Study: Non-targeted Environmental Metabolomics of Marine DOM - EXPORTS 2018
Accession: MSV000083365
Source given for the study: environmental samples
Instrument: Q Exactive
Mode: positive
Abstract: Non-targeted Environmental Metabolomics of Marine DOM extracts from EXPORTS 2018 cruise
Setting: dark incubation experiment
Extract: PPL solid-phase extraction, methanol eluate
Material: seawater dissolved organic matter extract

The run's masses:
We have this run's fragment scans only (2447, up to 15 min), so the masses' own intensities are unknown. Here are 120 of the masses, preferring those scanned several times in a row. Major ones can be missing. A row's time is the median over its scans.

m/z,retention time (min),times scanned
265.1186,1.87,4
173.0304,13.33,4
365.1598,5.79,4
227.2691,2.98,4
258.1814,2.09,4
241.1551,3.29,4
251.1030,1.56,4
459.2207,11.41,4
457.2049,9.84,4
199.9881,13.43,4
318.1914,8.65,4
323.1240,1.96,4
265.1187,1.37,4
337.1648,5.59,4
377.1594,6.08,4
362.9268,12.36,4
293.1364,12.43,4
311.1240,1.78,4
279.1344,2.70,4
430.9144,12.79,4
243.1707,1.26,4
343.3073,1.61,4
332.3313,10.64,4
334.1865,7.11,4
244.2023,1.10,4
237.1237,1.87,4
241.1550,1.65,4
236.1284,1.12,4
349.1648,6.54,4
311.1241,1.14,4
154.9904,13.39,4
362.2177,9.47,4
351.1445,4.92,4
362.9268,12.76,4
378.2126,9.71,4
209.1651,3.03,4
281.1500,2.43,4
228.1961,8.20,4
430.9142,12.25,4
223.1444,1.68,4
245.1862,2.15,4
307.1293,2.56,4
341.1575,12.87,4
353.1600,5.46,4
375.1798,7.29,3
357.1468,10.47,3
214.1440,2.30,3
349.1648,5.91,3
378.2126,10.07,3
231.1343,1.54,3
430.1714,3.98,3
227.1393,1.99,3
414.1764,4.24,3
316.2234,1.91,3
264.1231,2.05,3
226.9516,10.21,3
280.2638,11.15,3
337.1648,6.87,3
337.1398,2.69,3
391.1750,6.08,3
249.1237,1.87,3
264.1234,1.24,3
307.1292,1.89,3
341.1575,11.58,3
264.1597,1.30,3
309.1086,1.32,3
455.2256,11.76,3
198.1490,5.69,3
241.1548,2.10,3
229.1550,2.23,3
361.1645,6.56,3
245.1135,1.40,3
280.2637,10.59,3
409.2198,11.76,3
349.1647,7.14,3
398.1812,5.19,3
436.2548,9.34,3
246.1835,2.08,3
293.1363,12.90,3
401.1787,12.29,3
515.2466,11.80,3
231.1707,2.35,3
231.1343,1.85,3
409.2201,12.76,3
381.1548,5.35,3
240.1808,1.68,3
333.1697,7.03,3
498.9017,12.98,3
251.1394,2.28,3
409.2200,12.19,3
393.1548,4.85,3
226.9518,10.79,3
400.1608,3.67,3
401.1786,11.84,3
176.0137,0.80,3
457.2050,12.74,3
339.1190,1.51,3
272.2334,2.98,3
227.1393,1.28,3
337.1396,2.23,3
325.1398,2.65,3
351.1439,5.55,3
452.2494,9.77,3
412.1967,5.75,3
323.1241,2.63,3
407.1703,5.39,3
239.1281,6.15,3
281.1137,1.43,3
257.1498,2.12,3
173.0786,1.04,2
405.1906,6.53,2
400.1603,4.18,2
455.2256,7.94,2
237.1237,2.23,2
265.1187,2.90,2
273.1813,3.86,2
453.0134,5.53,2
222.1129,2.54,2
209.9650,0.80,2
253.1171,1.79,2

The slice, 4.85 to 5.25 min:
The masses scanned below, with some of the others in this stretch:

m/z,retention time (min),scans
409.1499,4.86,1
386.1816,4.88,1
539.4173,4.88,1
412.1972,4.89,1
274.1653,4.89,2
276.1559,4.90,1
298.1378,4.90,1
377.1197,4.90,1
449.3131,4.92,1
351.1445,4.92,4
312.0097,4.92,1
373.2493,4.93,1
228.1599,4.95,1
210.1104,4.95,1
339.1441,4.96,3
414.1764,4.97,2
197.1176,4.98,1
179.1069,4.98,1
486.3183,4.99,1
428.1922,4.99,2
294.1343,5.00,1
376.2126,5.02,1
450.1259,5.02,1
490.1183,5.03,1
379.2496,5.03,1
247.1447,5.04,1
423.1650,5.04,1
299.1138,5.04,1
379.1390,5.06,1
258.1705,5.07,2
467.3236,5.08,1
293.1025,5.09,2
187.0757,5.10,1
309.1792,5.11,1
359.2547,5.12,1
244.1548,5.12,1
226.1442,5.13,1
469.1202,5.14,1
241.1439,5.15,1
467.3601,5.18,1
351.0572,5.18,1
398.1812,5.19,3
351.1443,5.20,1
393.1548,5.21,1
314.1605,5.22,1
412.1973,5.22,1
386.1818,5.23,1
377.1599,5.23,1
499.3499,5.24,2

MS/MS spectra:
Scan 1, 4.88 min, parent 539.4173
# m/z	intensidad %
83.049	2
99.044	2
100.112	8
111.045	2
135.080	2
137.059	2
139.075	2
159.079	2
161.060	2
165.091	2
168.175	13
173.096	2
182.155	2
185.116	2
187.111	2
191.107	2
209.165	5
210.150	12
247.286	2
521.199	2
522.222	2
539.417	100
Small ions: 168.175 C11H22N+, 100.112 C6H14N+, 99.044 C5H7O2+, 83.049 C5H7O+.

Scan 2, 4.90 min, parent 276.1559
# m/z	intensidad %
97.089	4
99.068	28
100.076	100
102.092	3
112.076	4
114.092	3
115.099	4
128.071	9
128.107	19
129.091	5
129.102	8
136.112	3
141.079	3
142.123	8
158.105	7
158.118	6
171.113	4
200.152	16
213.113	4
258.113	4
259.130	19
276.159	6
Ion C11H22N3O5+, likely [M+H]+ of C11H21N3O5; structure open.
Assigned peaks: 276.159: C11H22N3O5+ precursor; 259.130: C11H19N2O5+ (loss of NH3); 158.118: C8H16NO2+; 142.123: C8H16NO+; 129.102: C6H13N2O+; 129.091: C7H13O2+; 128.107: C7H14NO+; 128.071: C6H10NO2+; 100.076: C5H10NO+

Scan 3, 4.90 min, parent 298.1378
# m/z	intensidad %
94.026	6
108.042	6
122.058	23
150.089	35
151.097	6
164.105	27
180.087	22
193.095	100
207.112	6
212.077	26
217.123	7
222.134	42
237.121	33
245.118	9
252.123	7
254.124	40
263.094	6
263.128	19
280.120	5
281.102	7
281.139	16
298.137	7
Elutes with scan 2, and the two masses fit one molecule, C11H21N3O5, as [M+H]+ there and [M+Na]+ here. That would make the ion C11H21N3NaO5+.
Assigned peaks: 298.137: C11H21N3NaO5+ precursor; 237.121: C10H18N2NaO3+ (loss of CH3NO2); 222.134: C9H20NO5+ (loss of C2HN2Na); 207.112: C11H15N2O2+; 193.095: C8H14N2NaO2+; 180.087: C6H14NO5+; 164.105: C8H15NNaO+; 151.097: C6H15O4+; 150.089: C7H13NNaO+; 122.058: C5H9NNaO+; 108.042: C4H7NNaO+; 94.026: C3H5NNaO+

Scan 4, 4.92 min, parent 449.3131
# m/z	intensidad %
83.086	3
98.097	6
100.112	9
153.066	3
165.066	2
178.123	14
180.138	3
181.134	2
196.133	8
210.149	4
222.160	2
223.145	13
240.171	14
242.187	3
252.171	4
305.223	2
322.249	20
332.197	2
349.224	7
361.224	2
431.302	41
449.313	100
Composition C24H41N4O4+; not identified further.
Assigned peaks: 449.313: C24H41N4O4+ precursor; 431.302: C24H39N4O3+ (loss of H2O); 361.224: C19H29N4O3+ (loss of C5H12O); 349.224: C18H29N4O3+; 332.197: C18H26N3O3+; 322.249: C18H32N3O2+; 305.223: C18H29N2O2+; 252.171: C13H22N3O2+; 242.187: C12H24N3O2+; 240.171: C12H22N3O2+; 223.145: C12H19N2O2+; 222.160: C12H20N3O+; 210.149: C12H20NO2+; 196.133: C11H18NO2+; 181.134: C10H17N2O+; 180.138: C11H18NO+; 178.123: C11H16NO+; 165.066: C8H9N2O2+; 153.066: C7H9N2O2+; 100.112: C6H14N+; 98.097: C6H12N+; 83.086: C6H11+

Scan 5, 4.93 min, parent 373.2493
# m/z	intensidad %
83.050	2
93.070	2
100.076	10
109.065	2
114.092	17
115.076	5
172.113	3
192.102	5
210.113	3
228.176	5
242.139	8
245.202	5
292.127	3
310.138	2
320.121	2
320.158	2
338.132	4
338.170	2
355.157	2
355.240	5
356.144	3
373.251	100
Small ions: 172.113 C12H14N+, 115.076 C6H11O2+, 114.092 C6H12NO+, 109.065 C7H9O+, 100.076 C5H10NO+, 93.070 C7H9+, 83.050 C5H7O+.

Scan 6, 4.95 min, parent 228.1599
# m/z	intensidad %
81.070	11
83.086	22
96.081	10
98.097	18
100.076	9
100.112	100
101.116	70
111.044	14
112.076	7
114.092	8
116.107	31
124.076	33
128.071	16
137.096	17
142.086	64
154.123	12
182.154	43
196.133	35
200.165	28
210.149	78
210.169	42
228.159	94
Composition C12H22NO3+; not identified further.
Possible structures for C12H23NO4 [M+H-H2O]+ (probability): 0.10 6-(6-hydroxyhexylamino)-6-oxohexanoic acid, O=C(O)CCCCC(=O)NCCCCCCO; 0.03 6-[(5-hydroxy-4-methylpentyl)amino]-6-oxohexanoic acid, CC(CO)CCCNC(=O)CCCCC(=O)O; 0.87 something else
Assigned peaks: 228.159: C12H22NO3+ precursor; 210.149: C12H20NO2+ (loss of H2O); 200.165: C11H22NO2+ (loss of CO); 196.133: C11H18NO2+ (loss of CH4O); 182.154: C11H20NO+ (loss of CH2O2); 154.123: C9H16NO+ (loss of C3H6O2); 142.086: C7H12NO2+ (loss of C5H10O); 137.096: C9H13O+ (loss of C3H9NO2); 128.071: C6H10NO2+; 124.076: C7H10NO+; 116.107: C6H14NO+; 114.092: C6H12NO+; 112.076: C6H10NO+; 111.044: C6H7O2+; 100.112: C6H14N+; 100.076: C5H10NO+; 98.097: C6H12N+; 96.081: C6H10N+; 83.086: C6H11+; 81.070: C6H9+

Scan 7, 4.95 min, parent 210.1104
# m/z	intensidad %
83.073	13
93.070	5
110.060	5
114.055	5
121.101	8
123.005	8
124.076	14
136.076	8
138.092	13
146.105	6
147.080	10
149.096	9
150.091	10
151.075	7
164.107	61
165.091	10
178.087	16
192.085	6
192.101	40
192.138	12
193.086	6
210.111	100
Small ions: 138.092 C8H12NO+, 136.076 C8H10NO+, 121.101 C9H13+, 114.055 C5H8NO2+.

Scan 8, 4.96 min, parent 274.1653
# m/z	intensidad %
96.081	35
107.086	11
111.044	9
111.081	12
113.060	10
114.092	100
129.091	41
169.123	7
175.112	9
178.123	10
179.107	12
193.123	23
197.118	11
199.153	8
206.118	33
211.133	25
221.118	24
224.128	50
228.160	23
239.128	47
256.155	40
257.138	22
[M+H]+ of C13H23NO5; best candidate, uncertain: 6-[(6-methoxy-6-oxohexyl)amino]-6-oxohexanoic acid, COC(=O)CCCCCNC(=O)CCCCC(=O)O. Likely class: Fatty Acyls.
Possible structures for C13H23NO5 [M+H]+ (probability): 0.62 6-[(6-methoxy-6-oxohexyl)amino]-6-oxohexanoic acid, COC(=O)CCCCCNC(=O)CCCCC(=O)O; 0.38 something else
Assigned peaks: 257.138: C13H21O5+ (loss of NH3); 256.155: C13H22NO4+ (loss of H2O); 239.128: C13H19O4+ (loss of H2O + NH3); 228.160: C12H22NO3+ (loss of CH2O2); 224.128: C12H18NO3+; 221.118: C13H17O3+ (loss of 2 H2O + NH3); 211.133: C12H19O3+ (loss of CH5NO2); 206.118: C12H16NO2+; 197.118: C11H17O3+ (loss of C2H7NO2); 193.123: C12H17O2+; 179.107: C11H15O2+; 178.123: C11H16NO+; 175.112: C12H15O+; 169.123: C10H17O2+; 129.091: C7H13O2+; 114.092: C6H12NO+; 113.060: C6H9O2+; 111.081: C7H11O+; 111.044: C6H7O2+; 107.086: C8H11+; 96.081: C6H10N+

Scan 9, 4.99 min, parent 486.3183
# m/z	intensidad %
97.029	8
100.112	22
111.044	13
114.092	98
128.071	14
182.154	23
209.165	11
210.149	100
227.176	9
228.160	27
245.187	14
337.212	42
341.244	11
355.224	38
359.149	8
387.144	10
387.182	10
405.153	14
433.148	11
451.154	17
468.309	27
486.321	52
Mass differences fit H2O to 468.309. Small ions: 128.071 C6H10NO2+, 114.092 C6H12NO+, 111.044 C6H7O2+, 100.112 C6H14N+, 97.029 C5H5O2+. Ranked ion formulas (unconfirmed): C24H44N3O7+, score 0.49.

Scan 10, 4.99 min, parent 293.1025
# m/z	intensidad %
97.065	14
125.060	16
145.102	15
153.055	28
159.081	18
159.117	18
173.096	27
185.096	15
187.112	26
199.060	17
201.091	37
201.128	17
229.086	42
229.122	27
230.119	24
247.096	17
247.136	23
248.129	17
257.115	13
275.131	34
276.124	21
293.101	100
Ion C15H17O6+, likely [M+H]+ of C15H16O6; structure open.
Assigned peaks: 293.101: C15H17O6+ precursor; 247.096: C14H15O4+ (loss of CH2O2); 229.086: C14H13O3+ (loss of CH2O2 + H2O); 201.091: C13H13O2+ (loss of C2H4O4); 199.060: C9H11O5+ (loss of C6H6O); 187.112: C13H15O+; 185.096: C13H13O+; 173.096: C12H13O+; 159.117: C12H15+; 159.081: C11H11O+; 153.055: C8H9O3+; 145.102: C11H13+; 125.060: C7H9O2+; 97.065: C6H9O+

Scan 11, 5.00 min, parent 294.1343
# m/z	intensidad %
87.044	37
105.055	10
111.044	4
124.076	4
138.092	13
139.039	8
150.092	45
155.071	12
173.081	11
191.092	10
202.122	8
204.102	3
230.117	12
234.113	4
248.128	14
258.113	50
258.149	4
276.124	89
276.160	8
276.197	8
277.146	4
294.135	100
Ion C15H20NO5+, likely [M+H]+ of C15H19NO5; structure open.
Assigned peaks: 294.135: C15H20NO5+ precursor; 276.124: C15H18NO4+ (loss of H2O); 258.113: C15H16NO3+ (loss of 2 H2O); 248.128: C14H18NO3+ (loss of CH2O2); 234.113: C13H16NO3+ (loss of C2H4O2); 230.117: C14H16NO2+ (loss of CH2O2 + H2O); 191.092: C8H15O5+; 173.081: C8H13O4+; 155.071: C8H11O3+; 150.092: C9H12NO+; 139.039: C7H7O3+; 138.092: C8H12NO+; 124.076: C7H10NO+; 111.044: C6H7O2+; 105.055: C4H9O3+; 87.044: C4H7O2+

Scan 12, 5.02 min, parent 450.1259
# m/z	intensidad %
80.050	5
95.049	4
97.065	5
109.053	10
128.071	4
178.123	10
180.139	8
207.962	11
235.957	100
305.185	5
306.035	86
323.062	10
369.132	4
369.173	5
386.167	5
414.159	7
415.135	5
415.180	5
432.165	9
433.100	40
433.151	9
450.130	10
Mass differences fit NH3 to 433.100. Small ions: 97.065 C6H9O+. Ranked ion formulas (unconfirmed): C21H25ClN3O4S+, score 0.09.

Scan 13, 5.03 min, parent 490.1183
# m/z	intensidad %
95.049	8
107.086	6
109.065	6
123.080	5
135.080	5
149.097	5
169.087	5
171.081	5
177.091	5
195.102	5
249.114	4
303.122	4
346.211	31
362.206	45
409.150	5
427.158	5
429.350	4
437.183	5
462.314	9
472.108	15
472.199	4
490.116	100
Mass differences fit H2O to 472.108. Small ions: 149.097 C10H13O+, 135.080 C9H11O+, 109.065 C7H9O+, 107.086 C8H11+, 95.049 C6H7O+.

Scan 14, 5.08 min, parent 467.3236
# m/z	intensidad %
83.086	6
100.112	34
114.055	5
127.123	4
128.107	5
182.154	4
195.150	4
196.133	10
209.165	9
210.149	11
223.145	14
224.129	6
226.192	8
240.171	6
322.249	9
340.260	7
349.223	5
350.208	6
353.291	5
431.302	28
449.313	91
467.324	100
Composition C24H43N4O5+; not identified further.
Assigned peaks: 467.324: C24H43N4O5+ precursor; 449.313: C24H41N4O4+ (loss of H2O); 431.302: C24H39N4O3+ (loss of 2 H2O); 353.291: C19H37N4O2+; 350.208: C18H28N3O4+; 349.223: C18H29N4O3+; 340.260: C18H34N3O3+; 322.249: C18H32N3O2+; 240.171: C12H22N3O2+; 226.192: C12H24N3O+; 224.129: C12H18NO3+; 223.145: C12H19N2O2+; 210.149: C12H20NO2+; 209.165: C12H21N2O+; 196.133: C11H18NO2+; 195.150: C11H19N2O+; 182.154: C11H20NO+; 128.107: C7H14NO+; 127.123: C7H15N2+; 114.055: C5H8NO2+; 100.112: C6H14N+; 83.086: C6H11+

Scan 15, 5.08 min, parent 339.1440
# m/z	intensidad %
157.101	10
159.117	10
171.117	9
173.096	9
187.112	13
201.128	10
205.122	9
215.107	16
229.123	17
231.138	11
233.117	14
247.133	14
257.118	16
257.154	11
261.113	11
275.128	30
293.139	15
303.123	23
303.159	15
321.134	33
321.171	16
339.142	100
Ion C17H23O7+, likely [M+H]+ of C17H22O7; structure open.
Assigned peaks: 339.142: C17H23O7+ precursor; 321.134: C17H21O6+ (loss of H2O); 303.123: C17H19O5+ (loss of 2 H2O); 293.139: C16H21O5+ (loss of CH2O2); 275.128: C16H19O4+ (loss of CH2O2 + H2O); 261.113: C15H17O4+ (loss of C2H6O3); 257.118: C16H17O3+; 247.133: C15H19O3+ (loss of C2H4O4); 233.117: C14H17O3+; 231.138: C15H19O2+; 229.123: C15H17O2+; 215.107: C14H15O2+; 205.122: C13H17O2+; 201.128: C14H17O+; 187.112: C13H15O+; 173.096: C12H13O+; 171.117: C13H15+; 159.117: C12H15+; 157.101: C12H13+

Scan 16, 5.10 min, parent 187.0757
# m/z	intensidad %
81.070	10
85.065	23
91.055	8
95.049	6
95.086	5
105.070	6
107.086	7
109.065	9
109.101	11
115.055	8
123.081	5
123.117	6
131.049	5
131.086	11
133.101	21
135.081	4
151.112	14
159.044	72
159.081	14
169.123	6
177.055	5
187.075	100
Composition C12H11O2+; not identified further.
Assigned peaks: 187.075: C12H11O2+ precursor; 159.081: C11H11O+ (loss of CO); 159.044: C10H7O2+ (loss of C2H4); 131.086: C10H11+ (loss of C2O2); 131.049: C9H7O+ (loss of C3H4O); 115.055: C9H7+ (loss of C3H4O2); 105.070: C8H9+ (loss of C4H2O2); 95.049: C6H7O+ (loss of C6H4O); 91.055: C7H7+ (loss of C5H4O2)

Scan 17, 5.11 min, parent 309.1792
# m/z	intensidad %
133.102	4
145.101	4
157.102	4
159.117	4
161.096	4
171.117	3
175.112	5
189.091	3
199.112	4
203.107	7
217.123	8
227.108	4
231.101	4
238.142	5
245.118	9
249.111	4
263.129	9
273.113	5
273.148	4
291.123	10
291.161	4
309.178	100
Ion C14H26N2NaO4+, likely [M+Na]+ of C14H26N2O4; structure open. Likely class: Carboxylic acids and derivatives. This ion alone may not settle the call.
Assigned peaks: 309.178: C14H26N2NaO4+ precursor; 238.142: C11H21NNaO3+ (loss of C3H5NO); 217.123: C14H17O2+; 203.107: C13H15O2+; 189.091: C12H13O2+; 175.112: C12H15O+; 171.117: C13H15+; 161.096: C11H13O+; 159.117: C12H15+; 157.102: C12H13+; 145.101: C11H13+; 133.102: C10H13+

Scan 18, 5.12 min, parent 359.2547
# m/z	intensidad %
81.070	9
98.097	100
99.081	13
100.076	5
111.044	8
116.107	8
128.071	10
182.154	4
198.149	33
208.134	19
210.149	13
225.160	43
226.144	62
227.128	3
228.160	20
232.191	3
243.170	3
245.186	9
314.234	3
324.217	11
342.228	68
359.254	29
Ion C18H35N2O5+, likely [M+H]+ of C18H34N2O5; structure open.
Assigned peaks: 359.254: C18H35N2O5+ precursor; 342.228: C18H32NO5+ (loss of NH3); 324.217: C18H30NO4+ (loss of H2O + NH3); 245.186: C12H25N2O3+; 228.160: C12H22NO3+; 226.144: C12H20NO3+; 225.160: C12H21N2O2+; 210.149: C12H20NO2+; 198.149: C11H20NO2+; 182.154: C11H20NO+; 128.071: C6H10NO2+; 116.107: C6H14NO+; 111.044: C6H7O2+; 100.076: C5H10NO+; 99.081: C6H11O+; 98.097: C6H12N+; 81.070: C6H9+

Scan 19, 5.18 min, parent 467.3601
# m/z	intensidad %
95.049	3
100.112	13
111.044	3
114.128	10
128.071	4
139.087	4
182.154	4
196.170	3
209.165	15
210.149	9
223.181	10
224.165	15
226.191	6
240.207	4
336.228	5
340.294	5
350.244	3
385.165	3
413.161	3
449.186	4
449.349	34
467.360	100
Ion C25H47N4O4+, likely [M+H]+ of C25H46N4O4; structure open. Likely class: Lactams.
Assigned peaks: 467.360: C25H47N4O4+ precursor; 449.349: C25H45N4O3+ (loss of H2O); 350.244: C19H32N3O3+; 336.228: C18H30N3O3+; 240.207: C13H26N3O+; 226.191: C12H24N3O+; 224.165: C13H22NO2+; 223.181: C13H23N2O+; 210.149: C12H20NO2+; 209.165: C12H21N2O+; 196.170: C12H22NO+; 182.154: C11H20NO+; 139.087: C7H11N2O+; 128.071: C6H10NO2+; 114.128: C7H16N+; 111.044: C6H7O2+; 100.112: C6H14N+; 95.049: C6H7O+

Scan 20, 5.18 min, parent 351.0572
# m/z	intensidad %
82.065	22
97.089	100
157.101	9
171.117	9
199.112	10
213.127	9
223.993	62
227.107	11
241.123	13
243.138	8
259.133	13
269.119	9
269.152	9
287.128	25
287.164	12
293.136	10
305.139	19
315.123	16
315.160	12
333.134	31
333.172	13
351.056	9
Small ions: 82.065 C5H8N+.

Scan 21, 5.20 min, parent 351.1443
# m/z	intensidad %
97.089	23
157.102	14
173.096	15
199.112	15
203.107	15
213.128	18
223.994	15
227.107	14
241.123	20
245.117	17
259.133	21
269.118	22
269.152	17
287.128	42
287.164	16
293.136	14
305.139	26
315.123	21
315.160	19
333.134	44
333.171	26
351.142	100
Composition C18H23O7+; not identified further.
Assigned peaks: 351.142: C18H23O7+ precursor; 333.134: C18H21O6+ (loss of H2O); 315.123: C18H19O5+ (loss of 2 H2O); 305.139: C17H21O5+ (loss of CH2O2); 287.128: C17H19O4+ (loss of CH2O2 + H2O); 269.118: C17H17O3+; 259.133: C16H19O3+ (loss of C2H4O4); 245.117: C15H17O3+; 241.123: C16H17O2+; 227.107: C15H15O2+; 213.128: C15H17O+; 203.107: C13H15O2+; 199.112: C14H15O+; 173.096: C12H13O+; 157.102: C12H13+

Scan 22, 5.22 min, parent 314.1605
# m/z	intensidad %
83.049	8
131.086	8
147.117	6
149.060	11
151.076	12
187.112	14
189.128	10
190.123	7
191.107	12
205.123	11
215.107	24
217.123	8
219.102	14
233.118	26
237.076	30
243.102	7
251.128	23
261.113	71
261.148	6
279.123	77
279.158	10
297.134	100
Ion C15H24NO6+, likely [M+NH4]+ of C15H20O6; structure open.
Assigned peaks: 297.134: C15H21O6+ (loss of NH3); 279.123: C15H19O5+ (loss of H2O + NH3); 261.113: C15H17O4+ (loss of 2 H2O + NH3); 251.128: C14H19O4+ (loss of CH5NO2); 243.102: C15H15O3+; 237.076: C12H13O5+; 233.118: C14H17O3+; 219.102: C13H15O3+; 217.123: C14H17O2+; 215.107: C14H15O2+; 205.123: C13H17O2+; 191.107: C12H15O2+; 190.123: C12H16NO+; 189.128: C13H17O+; 187.112: C13H15O+; 151.076: C9H11O2+; 149.060: C9H9O2+; 147.117: C11H15+; 131.086: C10H11+; 83.049: C5H7O+

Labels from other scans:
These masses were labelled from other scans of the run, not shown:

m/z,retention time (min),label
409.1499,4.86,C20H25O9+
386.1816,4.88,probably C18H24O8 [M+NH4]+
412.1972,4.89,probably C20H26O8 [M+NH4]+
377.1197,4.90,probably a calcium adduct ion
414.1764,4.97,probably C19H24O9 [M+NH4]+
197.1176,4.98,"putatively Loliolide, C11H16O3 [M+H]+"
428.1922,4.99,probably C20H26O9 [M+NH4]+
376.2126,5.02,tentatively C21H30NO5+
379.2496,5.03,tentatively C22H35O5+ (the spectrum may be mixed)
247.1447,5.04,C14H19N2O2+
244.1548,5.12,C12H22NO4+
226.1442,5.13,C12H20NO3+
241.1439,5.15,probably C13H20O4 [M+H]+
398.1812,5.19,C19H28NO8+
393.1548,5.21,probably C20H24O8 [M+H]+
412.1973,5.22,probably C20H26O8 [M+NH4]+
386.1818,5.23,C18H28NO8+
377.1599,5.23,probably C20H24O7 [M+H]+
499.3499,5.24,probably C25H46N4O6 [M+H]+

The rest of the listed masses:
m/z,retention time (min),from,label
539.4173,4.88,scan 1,unknown
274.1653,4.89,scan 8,"tentatively 6-[(6-methoxy-6-oxohexyl)amino]-6-oxohexanoic acid, C13H23NO5 [M+H]+, usually a lab contaminant"
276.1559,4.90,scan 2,probably C11H21N3O5 [M+H]+
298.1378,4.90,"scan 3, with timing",probably [M+Na]+ of the molecule that gives 276.1559 (C11H21N3O5)
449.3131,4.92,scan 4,C24H41N4O4+
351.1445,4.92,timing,probably [M+H-H2O]+ of the molecule that gives 386.1816 (C18H24O8)
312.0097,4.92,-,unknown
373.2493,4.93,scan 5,unknown
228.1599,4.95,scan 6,C12H22NO3+
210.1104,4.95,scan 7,unknown
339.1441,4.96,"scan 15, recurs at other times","probably C17H22O7 [M+H]+ (perhaps background, or a peak's tail)"
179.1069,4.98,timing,probably [M+H-H2O]+ of the molecule that gives 197.1176 (putatively Loliolide)
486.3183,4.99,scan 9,unknown
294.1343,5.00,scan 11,probably C15H19NO5 [M+H]+
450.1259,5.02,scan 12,unknown
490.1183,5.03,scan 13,unknown
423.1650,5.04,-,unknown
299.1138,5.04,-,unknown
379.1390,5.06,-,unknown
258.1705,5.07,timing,probably [M+NH4]+ of the molecule that gives 241.1439 (C13H20O4)
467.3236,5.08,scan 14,C24H43N4O5+
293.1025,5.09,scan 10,probably C15H16O6 [M+H]+
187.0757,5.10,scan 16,C12H11O2+
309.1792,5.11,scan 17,probably C14H26N2O4 [M+Na]+
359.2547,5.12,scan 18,probably C18H34N2O5 [M+H]+
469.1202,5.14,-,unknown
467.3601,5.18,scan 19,probably C25H46N4O4 [M+H]+
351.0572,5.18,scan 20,unknown
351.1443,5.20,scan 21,C18H23O7+
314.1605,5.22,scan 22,probably C15H20O6 [M+NH4]+

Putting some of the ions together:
- At 4.88 min, 2 masses probably come from one molecule, C18H24O8: 386.1816 [M+NH4]+ and 351.1445 [M+H-H2O]+.
- At 4.90 min, 2 masses probably come from one molecule, C11H21N3O5: 276.1559 [M+H]+ and 298.1378 [M+Na]+.
- At 4.98 min, 2 masses probably come from one molecule, putatively Loliolide (C11H16O3): 197.1176 [M+H]+ and 179.1069 [M+H-H2O]+.
- At 5.15 min, 2 masses probably come from one molecule, C13H20O4: 241.1439 [M+H]+ and 258.1705 [M+NH4]+.